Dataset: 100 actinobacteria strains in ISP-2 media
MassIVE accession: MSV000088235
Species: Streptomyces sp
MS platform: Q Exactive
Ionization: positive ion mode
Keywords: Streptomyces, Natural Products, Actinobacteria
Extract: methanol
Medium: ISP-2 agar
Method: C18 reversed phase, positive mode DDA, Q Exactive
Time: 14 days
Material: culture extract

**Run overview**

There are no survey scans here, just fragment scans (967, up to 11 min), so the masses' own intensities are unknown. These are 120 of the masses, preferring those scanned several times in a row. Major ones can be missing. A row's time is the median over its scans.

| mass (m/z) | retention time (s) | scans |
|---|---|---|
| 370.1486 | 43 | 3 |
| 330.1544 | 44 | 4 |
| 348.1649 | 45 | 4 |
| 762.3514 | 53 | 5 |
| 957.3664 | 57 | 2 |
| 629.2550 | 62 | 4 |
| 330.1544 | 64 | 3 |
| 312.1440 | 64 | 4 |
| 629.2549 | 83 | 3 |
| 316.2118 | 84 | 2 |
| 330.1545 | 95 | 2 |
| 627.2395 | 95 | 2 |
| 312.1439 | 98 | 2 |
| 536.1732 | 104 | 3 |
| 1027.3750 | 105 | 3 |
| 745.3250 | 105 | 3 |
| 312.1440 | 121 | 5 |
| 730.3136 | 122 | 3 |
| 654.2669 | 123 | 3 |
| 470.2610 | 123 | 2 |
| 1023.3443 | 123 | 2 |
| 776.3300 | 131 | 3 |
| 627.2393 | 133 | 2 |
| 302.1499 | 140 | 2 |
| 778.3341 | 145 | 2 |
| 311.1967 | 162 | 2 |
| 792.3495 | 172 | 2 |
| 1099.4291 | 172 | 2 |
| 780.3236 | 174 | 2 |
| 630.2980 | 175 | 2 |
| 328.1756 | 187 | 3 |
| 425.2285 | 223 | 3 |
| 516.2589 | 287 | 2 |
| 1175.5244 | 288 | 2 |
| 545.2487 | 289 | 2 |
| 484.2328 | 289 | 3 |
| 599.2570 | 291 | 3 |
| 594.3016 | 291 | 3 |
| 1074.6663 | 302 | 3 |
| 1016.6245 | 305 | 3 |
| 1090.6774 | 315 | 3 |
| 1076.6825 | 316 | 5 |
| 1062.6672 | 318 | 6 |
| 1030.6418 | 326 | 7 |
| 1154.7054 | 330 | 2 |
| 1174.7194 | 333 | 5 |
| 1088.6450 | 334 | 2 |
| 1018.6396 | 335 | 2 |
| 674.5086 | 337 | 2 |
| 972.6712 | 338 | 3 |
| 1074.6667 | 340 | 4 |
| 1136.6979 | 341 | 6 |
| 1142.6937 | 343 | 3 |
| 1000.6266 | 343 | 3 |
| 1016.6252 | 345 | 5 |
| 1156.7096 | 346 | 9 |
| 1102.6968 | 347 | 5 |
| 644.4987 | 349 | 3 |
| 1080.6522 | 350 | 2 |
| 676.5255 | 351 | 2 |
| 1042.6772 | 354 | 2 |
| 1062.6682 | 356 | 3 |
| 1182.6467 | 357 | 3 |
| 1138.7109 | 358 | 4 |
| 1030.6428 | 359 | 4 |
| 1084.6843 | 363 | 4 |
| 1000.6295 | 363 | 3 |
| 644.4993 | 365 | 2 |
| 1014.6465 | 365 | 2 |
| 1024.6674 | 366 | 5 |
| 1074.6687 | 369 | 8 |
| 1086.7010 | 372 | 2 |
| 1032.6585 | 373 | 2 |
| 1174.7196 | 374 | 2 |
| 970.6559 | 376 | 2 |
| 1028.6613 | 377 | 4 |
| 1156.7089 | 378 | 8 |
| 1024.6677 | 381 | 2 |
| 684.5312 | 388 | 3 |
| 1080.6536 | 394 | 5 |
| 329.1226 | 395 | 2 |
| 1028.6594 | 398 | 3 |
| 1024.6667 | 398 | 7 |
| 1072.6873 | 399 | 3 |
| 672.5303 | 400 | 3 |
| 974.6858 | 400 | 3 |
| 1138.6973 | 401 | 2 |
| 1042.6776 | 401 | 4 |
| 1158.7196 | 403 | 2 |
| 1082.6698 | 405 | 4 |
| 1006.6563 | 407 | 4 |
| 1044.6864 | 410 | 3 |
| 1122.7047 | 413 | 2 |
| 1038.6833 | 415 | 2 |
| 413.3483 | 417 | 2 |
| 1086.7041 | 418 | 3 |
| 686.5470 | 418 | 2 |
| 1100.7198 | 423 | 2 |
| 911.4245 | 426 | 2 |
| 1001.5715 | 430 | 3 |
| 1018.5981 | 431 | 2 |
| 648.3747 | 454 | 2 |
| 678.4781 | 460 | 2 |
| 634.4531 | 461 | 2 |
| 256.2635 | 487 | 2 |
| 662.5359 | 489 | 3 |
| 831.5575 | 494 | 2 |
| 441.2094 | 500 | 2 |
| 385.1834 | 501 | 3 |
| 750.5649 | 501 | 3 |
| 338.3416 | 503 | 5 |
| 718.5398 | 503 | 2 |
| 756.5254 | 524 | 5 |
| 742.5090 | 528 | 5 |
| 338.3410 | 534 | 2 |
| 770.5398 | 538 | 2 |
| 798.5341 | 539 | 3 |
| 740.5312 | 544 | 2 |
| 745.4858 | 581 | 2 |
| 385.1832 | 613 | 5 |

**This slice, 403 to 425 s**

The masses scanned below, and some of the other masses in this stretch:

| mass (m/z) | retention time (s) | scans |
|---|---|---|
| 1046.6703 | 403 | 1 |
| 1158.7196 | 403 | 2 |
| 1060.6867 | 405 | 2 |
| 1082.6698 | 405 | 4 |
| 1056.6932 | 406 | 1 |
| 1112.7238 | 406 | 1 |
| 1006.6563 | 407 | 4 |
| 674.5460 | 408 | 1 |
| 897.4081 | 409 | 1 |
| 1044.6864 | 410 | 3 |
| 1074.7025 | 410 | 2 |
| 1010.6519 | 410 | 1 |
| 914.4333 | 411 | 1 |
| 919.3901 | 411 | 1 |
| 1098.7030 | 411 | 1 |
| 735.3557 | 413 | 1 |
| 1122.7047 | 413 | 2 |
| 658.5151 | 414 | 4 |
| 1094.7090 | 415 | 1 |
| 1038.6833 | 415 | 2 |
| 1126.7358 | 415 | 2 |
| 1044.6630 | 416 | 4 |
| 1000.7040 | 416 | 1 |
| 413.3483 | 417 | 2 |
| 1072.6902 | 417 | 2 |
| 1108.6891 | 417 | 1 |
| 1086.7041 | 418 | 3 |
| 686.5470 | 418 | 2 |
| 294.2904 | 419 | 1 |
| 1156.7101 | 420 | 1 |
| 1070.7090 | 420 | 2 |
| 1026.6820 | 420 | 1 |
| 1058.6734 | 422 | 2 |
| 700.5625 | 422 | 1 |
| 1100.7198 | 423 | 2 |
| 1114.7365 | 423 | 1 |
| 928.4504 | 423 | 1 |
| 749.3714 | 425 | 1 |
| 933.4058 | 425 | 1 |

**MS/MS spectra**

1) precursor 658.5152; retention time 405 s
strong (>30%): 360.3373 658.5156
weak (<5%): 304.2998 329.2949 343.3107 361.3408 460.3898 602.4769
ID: Best ion formula, uncertain: C39H68N3O5+. Estimated probability 0.51.
Assigned peaks:
  658.5156 precursor
  360.3373 C23H42N3+
  343.3107 C23H39N2+

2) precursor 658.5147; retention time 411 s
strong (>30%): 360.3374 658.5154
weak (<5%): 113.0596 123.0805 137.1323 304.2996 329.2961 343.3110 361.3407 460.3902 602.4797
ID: Best ion formula, uncertain: C39H68N3O5+. Estimated probability 0.51.
Assigned peaks:
  658.5154 precursor
  360.3374 C23H42N3+
  343.3110 C23H39N2+

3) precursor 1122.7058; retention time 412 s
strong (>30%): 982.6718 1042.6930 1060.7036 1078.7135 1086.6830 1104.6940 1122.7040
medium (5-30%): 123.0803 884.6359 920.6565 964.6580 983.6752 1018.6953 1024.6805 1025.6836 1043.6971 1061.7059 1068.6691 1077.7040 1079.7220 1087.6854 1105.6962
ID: Precursor loses H2O to 1104.6940, 2 H2O to 1086.6830, CO2 to 1078.7135.

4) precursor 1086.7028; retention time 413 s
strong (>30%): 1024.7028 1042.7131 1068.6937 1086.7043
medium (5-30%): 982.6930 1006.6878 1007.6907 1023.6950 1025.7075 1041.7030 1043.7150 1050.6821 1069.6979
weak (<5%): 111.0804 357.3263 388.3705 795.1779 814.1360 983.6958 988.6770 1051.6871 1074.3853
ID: Precursor loses H2O to 1068.6937, 2 H2O to 1050.6821, CO2 to 1042.7131.

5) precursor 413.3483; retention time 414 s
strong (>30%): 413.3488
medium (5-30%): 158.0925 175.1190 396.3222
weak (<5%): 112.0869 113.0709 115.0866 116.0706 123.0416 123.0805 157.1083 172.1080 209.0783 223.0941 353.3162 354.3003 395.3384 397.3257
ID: Likely formula C22H44N4O3 ([M+H]+, ion C22H45N4O3+). Estimated probability 0.99. Likely class: Carboxylic acids and derivatives.
Candidates for C22H44N4O3 [M+H]+, with the chance of each:
  C16:0 N-Acyl Arginine, CCCCCCCCCCCCCCCC(=O)NC(CCCN=C(N)N)C(=O)O 0.16
  not listed 0.84
Assigned peaks:
  413.3488 precursor
  396.3222 C22H42N3O3+ (loss of NH3)
  395.3384 C22H43N4O2+ (loss of H2O)
  354.3003 C21H40NO3+ (loss of CH5N3)
  353.3162 C21H41N2O2+ (loss of CH4N2O)
  175.1190 C6H15N4O2+
  172.1080 C7H14N3O2+
  158.0925 C6H12N3O2+
  157.1083 C6H13N4O+
  123.0805 C8H11O+
  116.0706 C5H10NO2+
  115.0866 C5H11N2O+
  113.0709 C5H9N2O+
  112.0869 C5H10N3+

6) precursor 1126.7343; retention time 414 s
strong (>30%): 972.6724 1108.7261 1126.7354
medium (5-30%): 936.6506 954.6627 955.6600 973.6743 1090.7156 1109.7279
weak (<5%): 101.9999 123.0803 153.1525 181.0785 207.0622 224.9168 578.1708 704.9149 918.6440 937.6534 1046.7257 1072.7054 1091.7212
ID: Best ion formula, uncertain: C59H102N3O17+. What was isolated is the M+2 isotope of that ion.

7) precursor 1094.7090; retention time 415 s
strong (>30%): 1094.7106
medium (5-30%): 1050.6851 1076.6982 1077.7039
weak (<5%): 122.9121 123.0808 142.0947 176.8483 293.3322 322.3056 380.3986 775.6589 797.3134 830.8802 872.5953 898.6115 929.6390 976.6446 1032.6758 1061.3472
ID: Best ion formula, uncertain: C58H100N3O16+. Estimated probability 0.53.
Candidates for C58H99N3O16 [M+H]+, with the chance of each:
  25-malonyl demalonylazalomycin F5a monoester, CN=C(NC)NCCCC=CCCCC(C)C1OC(=O)C(C)=CC=CC(C)C(O)CC(O)C(C)C(O)CCC(C)C(O)CC2(O)OC(CC(O)CC(OC(=O)CC(C)=O)CC(O)CC(O)C(C)=CC=CC1C)CC(O)C2O 0.26
  not listed 0.74
Assigned peaks:
  1094.7106 precursor
  1076.6982 C58H98N3O15+ (loss of H2O)
  1050.6851 C56H96N3O15+ (loss of C2H4O)
  1032.6758 C56H94N3O14+ (loss of C2H6O2)
  976.6446 C53H90N3O13+
  380.3986 C24H50N3+
  123.0808 C8H11O+

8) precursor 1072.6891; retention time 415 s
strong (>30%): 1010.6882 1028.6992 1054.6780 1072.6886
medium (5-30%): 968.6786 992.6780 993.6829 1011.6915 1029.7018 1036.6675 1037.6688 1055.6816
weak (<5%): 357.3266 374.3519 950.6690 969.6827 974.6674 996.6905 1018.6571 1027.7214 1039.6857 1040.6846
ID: Likely formula C55H97N3O17 ([M+H]+, ion C55H98N3O17+). Estimated probability 0.88.
Assigned peaks:
  1072.6886 precursor
  1054.6780 C55H96N3O16+ (loss of H2O)
  1036.6675 C55H94N3O15+ (loss of 2 H2O)
  1028.6992 C54H98N3O15+ (loss of CO2)
  1010.6882 C54H96N3O14+ (loss of CH2O3)
  992.6780 C54H94N3O13+ (loss of CH4O4)
  968.6786 C52H94N3O13+

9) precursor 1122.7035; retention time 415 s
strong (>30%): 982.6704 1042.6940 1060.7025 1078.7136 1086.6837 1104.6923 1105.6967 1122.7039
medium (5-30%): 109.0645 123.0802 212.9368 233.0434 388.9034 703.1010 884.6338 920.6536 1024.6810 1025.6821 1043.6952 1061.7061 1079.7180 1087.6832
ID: Precursor loses H2O to 1104.6923, 2 H2O to 1086.6837, CO2 to 1078.7136.

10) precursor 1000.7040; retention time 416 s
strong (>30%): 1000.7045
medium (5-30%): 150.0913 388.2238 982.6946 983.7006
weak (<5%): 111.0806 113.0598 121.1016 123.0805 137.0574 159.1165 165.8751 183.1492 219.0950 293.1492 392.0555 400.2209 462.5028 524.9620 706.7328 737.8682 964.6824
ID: Precursor loses H2O to 982.6946, 2 H2O to 964.6824. By mass alone: 159.1165 C12H15+, 123.0805 C8H11O+, 121.1016 C9H13+, 113.0598 C6H9O2+, 111.0806 C7H11O+.

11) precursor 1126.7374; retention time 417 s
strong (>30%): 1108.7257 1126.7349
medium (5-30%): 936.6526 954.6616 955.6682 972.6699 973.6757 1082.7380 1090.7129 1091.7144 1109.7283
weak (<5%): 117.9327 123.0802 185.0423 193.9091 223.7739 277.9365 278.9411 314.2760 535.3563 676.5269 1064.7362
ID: Precursor loses H2O to 1108.7257, 2 H2O to 1090.7129.

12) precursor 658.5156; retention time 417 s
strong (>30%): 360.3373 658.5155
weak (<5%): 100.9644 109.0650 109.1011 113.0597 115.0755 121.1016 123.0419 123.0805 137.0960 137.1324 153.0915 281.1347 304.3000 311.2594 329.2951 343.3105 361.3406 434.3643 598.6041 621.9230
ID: Best ion formula, uncertain: C39H68N3O5+. Estimated probability 0.51.
Assigned peaks:
  658.5155 precursor
  360.3373 C23H42N3+
  329.2951 C22H37N2+
  123.0805 C8H11O+

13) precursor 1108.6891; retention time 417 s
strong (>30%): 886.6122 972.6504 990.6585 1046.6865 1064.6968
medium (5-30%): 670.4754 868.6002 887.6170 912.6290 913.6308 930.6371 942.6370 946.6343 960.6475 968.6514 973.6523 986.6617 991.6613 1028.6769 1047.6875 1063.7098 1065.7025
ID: Precursor loses CO2 to 1064.6968.

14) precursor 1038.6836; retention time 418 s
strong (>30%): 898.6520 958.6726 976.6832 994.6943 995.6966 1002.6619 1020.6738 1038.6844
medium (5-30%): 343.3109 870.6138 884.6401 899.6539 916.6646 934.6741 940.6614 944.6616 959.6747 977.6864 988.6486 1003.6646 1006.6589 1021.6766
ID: Precursor loses H2O to 1020.6738, 2 H2O to 1002.6619, CO2 to 994.6943.

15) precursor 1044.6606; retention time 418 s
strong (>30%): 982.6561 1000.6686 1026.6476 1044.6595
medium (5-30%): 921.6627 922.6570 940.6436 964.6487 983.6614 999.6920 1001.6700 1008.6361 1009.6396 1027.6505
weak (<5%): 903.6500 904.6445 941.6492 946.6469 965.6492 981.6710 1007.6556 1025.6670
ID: Tentatively Neocopiamycin A, CC(CCCC=CCCCNC(=N)N)CC(C)C1OC(=O)C=CC(C)C(O)CC(O)C(C)C(O)CCC(C)C(O)CC2(O)OC(CC(OC(=O)CC(=O)O)CC(O)CC(O)C(C)C(O)C=CC1C)CC(O)C2O or a related isomer (C53H93N3O17, [M+H]+). Estimated probability 0.52. Likely class: Macrolides and analogues.
Candidates for C53H93N3O17 [M+H]+, with the chance of each:
  Neocopiamycin A, CC(CCCC=CCCCNC(=N)N)CC(C)C1OC(=O)C=CC(C)C(O)CC(O)C(C)C(O)CCC(C)C(O)CC2(O)OC(CC(OC(=O)CC(=O)O)CC(O)CC(O)C(C)C(O)C=CC1C)CC(O)C2O 0.27
  CNC(=N)NCCCC=CCCCC(C)CC(C)C1CC=CC(O)C(C)C(O)CC(O)CC(OC(=O)CC(=O)O)CC2CC(O)C(O)C(O)(CC(O)C(C)CCC(O)C(C)C(O)CC(O)C(C)C=CC(=O)O1)O2 (in silico) 0.03
  not listed 0.70
Assigned peaks:
  1044.6595 precursor
  1026.6476 C53H92N3O16+ (loss of H2O)
  1008.6361 C53H90N3O15+ (loss of 2 H2O)
  1000.6686 C52H94N3O15+ (loss of CO2)
  982.6561 C52H92N3O14+ (loss of CH2O3)
  964.6487 C52H90N3O13+ (loss of CH4O4)
  904.6445 C47H90N3O13+
  903.6500 C48H91N2O13+

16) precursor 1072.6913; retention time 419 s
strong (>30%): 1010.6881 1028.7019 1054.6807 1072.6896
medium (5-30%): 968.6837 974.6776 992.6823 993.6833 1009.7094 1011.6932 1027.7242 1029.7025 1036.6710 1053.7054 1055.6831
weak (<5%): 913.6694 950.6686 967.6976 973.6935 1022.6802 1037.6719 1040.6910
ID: Likely formula C55H97N3O17 ([M+H]+, ion C55H98N3O17+). Estimated probability 0.85.
Assigned peaks:
  1072.6896 precursor
  1054.6807 C55H96N3O16+ (loss of H2O)
  1036.6710 C55H94N3O15+ (loss of 2 H2O)
  1028.7019 C54H98N3O15+ (loss of CO2)
  1010.6881 C54H96N3O14+ (loss of CH2O3)
  992.6823 C54H94N3O13+ (loss of CH4O4)
  973.6935 C52H97N2O14+ (loss of C3HNO3)

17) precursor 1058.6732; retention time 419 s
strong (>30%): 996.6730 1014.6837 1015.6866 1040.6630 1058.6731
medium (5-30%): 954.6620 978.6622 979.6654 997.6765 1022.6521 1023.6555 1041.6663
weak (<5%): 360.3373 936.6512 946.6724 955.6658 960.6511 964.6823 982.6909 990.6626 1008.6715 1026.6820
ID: Likely Niphithricin A, Copiamycin, CNC(=N)NCCCC=CCCCC(C)CC(C)C1OC(=O)C=CC(C)C(O)CC(O)C(C)C(O)CCC(C)C(O)CC2(O)OC(CC(OC(=O)CC(=O)O)CC(O)CC(O)C(C)C(O)C=CC1C)CC(O)C2O or a close isomer (C54H95N3O17, [M+H]+). Estimated probability 0.77. Likely class: Macrolides and analogues.
Candidates for C54H95N3O17 [M+H]+, with the chance of each:
  Niphithricin A, Copiamycin, CNC(=N)NCCCC=CCCCC(C)CC(C)C1OC(=O)C=CC(C)C(O)CC(O)C(C)C(O)CCC(C)C(O)CC2(O)OC(CC(OC(=O)CC(=O)O)CC(O)CC(O)C(C)C(O)C=CC1C)CC(O)C2O 0.36
  not listed 0.64
Assigned peaks:
  1058.6731 precursor
  1040.6630 C54H94N3O16+ (loss of H2O)
  1022.6521 C54H92N3O15+ (loss of 2 H2O)
  1014.6837 C53H96N3O15+ (loss of CO2)
  996.6730 C53H94N3O14+ (loss of CH2O3)
  978.6622 C53H92N3O13+ (loss of CH4O4)
  954.6620 C51H92N3O13+

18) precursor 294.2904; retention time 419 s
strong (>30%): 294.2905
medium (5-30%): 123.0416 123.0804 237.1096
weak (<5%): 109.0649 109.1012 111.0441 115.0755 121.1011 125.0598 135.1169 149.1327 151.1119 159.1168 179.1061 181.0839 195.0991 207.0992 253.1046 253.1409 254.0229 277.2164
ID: By mass alone: 149.1327 C11H17+, 135.1169 C10H15+, 121.1011 C9H13+, 109.1012 C8H13+.

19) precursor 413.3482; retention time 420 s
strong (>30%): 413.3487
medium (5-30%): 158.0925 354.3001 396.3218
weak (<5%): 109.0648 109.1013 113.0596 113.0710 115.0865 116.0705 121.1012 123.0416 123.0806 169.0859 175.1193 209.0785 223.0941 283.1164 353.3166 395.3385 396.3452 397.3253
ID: Likely formula C22H44N4O3 ([M+H]+, ion C22H45N4O3+). Estimated probability 0.96. Likely class: Carboxylic acids and derivatives.
Candidates for C22H44N4O3 [M+H]+, with the chance of each:
  C16:0 N-Acyl Arginine, CCCCCCCCCCCCCCCC(=O)NC(CCCN=C(N)N)C(=O)O 0.16
  not listed 0.84
Assigned peaks:
  413.3487 precursor
  396.3218 C22H42N3O3+ (loss of NH3)
  395.3385 C22H43N4O2+ (loss of H2O)
  354.3001 C21H40NO3+ (loss of CH5N3)
  353.3166 C21H41N2O2+ (loss of CH4N2O)
  175.1193 C6H15N4O2+
  169.0859 C9H13O3+
  158.0925 C6H12N3O2+
  123.0806 C8H11O+
  121.1012 C9H13+
  116.0705 C5H10NO2+
  115.0865 C5H11N2O+
  113.0710 C5H9N2O+
  113.0596 C6H9O2+
  109.1013 C8H13+
  109.0648 C7H9O+

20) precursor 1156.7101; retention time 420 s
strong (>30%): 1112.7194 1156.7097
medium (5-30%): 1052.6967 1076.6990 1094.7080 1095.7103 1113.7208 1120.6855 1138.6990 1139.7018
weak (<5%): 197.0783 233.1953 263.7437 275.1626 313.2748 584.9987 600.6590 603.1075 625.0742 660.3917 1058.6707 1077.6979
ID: Precursor loses H2O to 1138.6990, CO2 to 1112.7194.

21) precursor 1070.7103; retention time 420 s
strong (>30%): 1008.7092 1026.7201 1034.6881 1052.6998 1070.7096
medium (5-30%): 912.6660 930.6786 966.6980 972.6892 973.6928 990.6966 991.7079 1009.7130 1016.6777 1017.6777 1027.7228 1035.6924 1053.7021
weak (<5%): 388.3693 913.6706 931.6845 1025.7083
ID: Best ion formula, uncertain: C56H100N3O16+. Estimated probability 0.72.
Assigned peaks:
  1070.7096 precursor
  1052.6998 C56H98N3O15+ (loss of H2O)
  1034.6881 C56H96N3O14+ (loss of 2 H2O)
  1026.7201 C55H100N3O14+ (loss of CO2)
  1017.6777 C53H97N2O16+ (loss of C3H3N)
  1016.6777 C56H94N3O13+ (loss of 3 H2O)
  1008.7092 C55H98N3O13+ (loss of CH2O3)
  990.6966 C55H96N3O12+ (loss of CH4O4)
  966.6980 C53H96N3O12+
  388.3693 C25H46N3+

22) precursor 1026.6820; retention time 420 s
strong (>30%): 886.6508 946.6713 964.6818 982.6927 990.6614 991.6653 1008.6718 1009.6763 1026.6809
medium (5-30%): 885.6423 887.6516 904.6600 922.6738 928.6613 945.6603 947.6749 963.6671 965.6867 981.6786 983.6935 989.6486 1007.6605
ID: Precursor loses H2O to 1008.6718, 2 H2O to 990.6614, CO2 to 982.6927.

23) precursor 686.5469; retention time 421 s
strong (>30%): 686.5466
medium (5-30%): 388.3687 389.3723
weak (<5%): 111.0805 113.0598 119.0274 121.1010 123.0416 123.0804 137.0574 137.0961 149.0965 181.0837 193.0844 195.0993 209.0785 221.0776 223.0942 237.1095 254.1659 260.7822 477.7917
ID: By mass alone: 137.0961 C9H13O+, 113.0598 C6H9O2+.

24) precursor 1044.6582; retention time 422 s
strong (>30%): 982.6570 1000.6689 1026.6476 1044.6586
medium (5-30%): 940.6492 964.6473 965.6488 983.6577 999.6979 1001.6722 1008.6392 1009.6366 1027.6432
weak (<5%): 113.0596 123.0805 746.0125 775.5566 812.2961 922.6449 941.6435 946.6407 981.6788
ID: Tentatively Neocopiamycin A, CC(CCCC=CCCCNC(=N)N)CC(C)C1OC(=O)C=CC(C)C(O)CC(O)C(C)C(O)CCC(C)C(O)CC2(O)OC(CC(OC(=O)CC(=O)O)CC(O)CC(O)C(C)C(O)C=CC1C)CC(O)C2O or a related isomer (C53H93N3O17, [M+H]+). Estimated probability 0.53. Likely class: Macrolides and analogues.
Candidates for C53H93N3O17 [M+H]+, with the chance of each:
  Neocopiamycin A, CC(CCCC=CCCCNC(=N)N)CC(C)C1OC(=O)C=CC(C)C(O)CC(O)C(C)C(O)CCC(C)C(O)CC2(O)OC(CC(OC(=O)CC(=O)O)CC(O)CC(O)C(C)C(O)C=CC1C)CC(O)C2O 0.27
  CNC(=N)NCCCC=CCCCC(C)CC(C)C1CC=CC(O)C(C)C(O)CC(O)CC(OC(=O)CC(=O)O)CC2CC(O)C(O)C(O)(CC(O)C(C)CCC(O)C(C)C(O)CC(O)C(C)C=CC(=O)O1)O2 (in silico) 0.03
  not listed 0.70
Assigned peaks:
  1044.6586 precursor
  1026.6476 C53H92N3O16+ (loss of H2O)
  1008.6392 C53H90N3O15+ (loss of 2 H2O)
  1000.6689 C52H94N3O15+ (loss of CO2)
  982.6570 C52H92N3O14+ (loss of CH2O3)
  964.6473 C52H90N3O13+ (loss of CH4O4)
  940.6492 C50H90N3O13+
  123.0805 C8H11O+

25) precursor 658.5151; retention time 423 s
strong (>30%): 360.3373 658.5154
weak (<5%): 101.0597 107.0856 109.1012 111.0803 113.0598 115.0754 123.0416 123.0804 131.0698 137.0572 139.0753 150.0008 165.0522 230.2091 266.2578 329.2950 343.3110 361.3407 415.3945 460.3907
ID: Best ion formula, uncertain: C39H68N3O5+. Estimated probability 0.51.
Assigned peaks:
  658.5154 precursor
  360.3373 C23H42N3+
  123.0804 C8H11O+
  113.0598 C6H9O2+
  109.1012 C8H13+

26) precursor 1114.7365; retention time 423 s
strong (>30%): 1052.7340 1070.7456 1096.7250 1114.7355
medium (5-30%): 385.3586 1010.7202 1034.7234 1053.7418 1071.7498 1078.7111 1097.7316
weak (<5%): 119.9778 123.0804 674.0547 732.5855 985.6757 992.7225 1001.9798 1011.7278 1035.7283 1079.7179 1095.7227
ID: Precursor loses H2O to 1096.7250, 2 H2O to 1078.7111, CO2 to 1070.7456.

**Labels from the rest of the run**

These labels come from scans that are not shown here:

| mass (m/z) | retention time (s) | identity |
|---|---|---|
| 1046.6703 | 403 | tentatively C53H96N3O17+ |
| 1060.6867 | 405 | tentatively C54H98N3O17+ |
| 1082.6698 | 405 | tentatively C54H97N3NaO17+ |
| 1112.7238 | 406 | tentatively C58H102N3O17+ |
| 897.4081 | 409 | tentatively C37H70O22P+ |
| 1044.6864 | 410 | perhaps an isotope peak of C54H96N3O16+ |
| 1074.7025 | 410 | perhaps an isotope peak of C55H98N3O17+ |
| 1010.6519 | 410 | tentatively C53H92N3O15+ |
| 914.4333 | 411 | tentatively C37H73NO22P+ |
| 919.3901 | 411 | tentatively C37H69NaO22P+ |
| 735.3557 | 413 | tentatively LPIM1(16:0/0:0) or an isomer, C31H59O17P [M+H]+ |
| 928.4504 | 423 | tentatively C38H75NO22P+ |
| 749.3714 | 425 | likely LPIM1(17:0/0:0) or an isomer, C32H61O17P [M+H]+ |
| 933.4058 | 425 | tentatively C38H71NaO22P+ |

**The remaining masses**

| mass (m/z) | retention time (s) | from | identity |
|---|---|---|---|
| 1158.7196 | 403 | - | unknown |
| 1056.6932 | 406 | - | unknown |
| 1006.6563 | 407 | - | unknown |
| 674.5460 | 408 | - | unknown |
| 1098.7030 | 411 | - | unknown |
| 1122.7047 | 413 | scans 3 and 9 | unknown |
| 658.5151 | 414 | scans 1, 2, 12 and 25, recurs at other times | tentatively C39H68N3O5+ (perhaps background, or a peak's tail) |
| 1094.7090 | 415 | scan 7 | tentatively C58H100N3O16+ |
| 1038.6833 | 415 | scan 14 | unknown |
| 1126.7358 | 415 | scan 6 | perhaps an isotope peak of C59H102N3O17+ |
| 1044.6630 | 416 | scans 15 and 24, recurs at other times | tentatively Neocopiamycin A or an isomer, C53H93N3O17 [M+H]+ (perhaps background, or a peak's tail) |
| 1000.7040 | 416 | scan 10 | unknown |
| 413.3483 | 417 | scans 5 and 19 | probably C22H44N4O3 [M+H]+ |
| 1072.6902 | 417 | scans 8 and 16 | probably C55H97N3O17 [M+H]+ |
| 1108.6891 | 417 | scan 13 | unknown |
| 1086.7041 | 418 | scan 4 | unknown |
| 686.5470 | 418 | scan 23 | unknown |
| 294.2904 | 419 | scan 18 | unknown |
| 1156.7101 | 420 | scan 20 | unknown |
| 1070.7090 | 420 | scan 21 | tentatively C56H100N3O16+ |
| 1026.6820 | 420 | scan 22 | unknown |
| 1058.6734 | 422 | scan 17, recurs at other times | likely Niphithricin A, Copiamycin or an isomer, C54H95N3O17 [M+H]+ (perhaps background, or a peak's tail) |
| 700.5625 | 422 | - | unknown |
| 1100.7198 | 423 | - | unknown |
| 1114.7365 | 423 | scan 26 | unknown |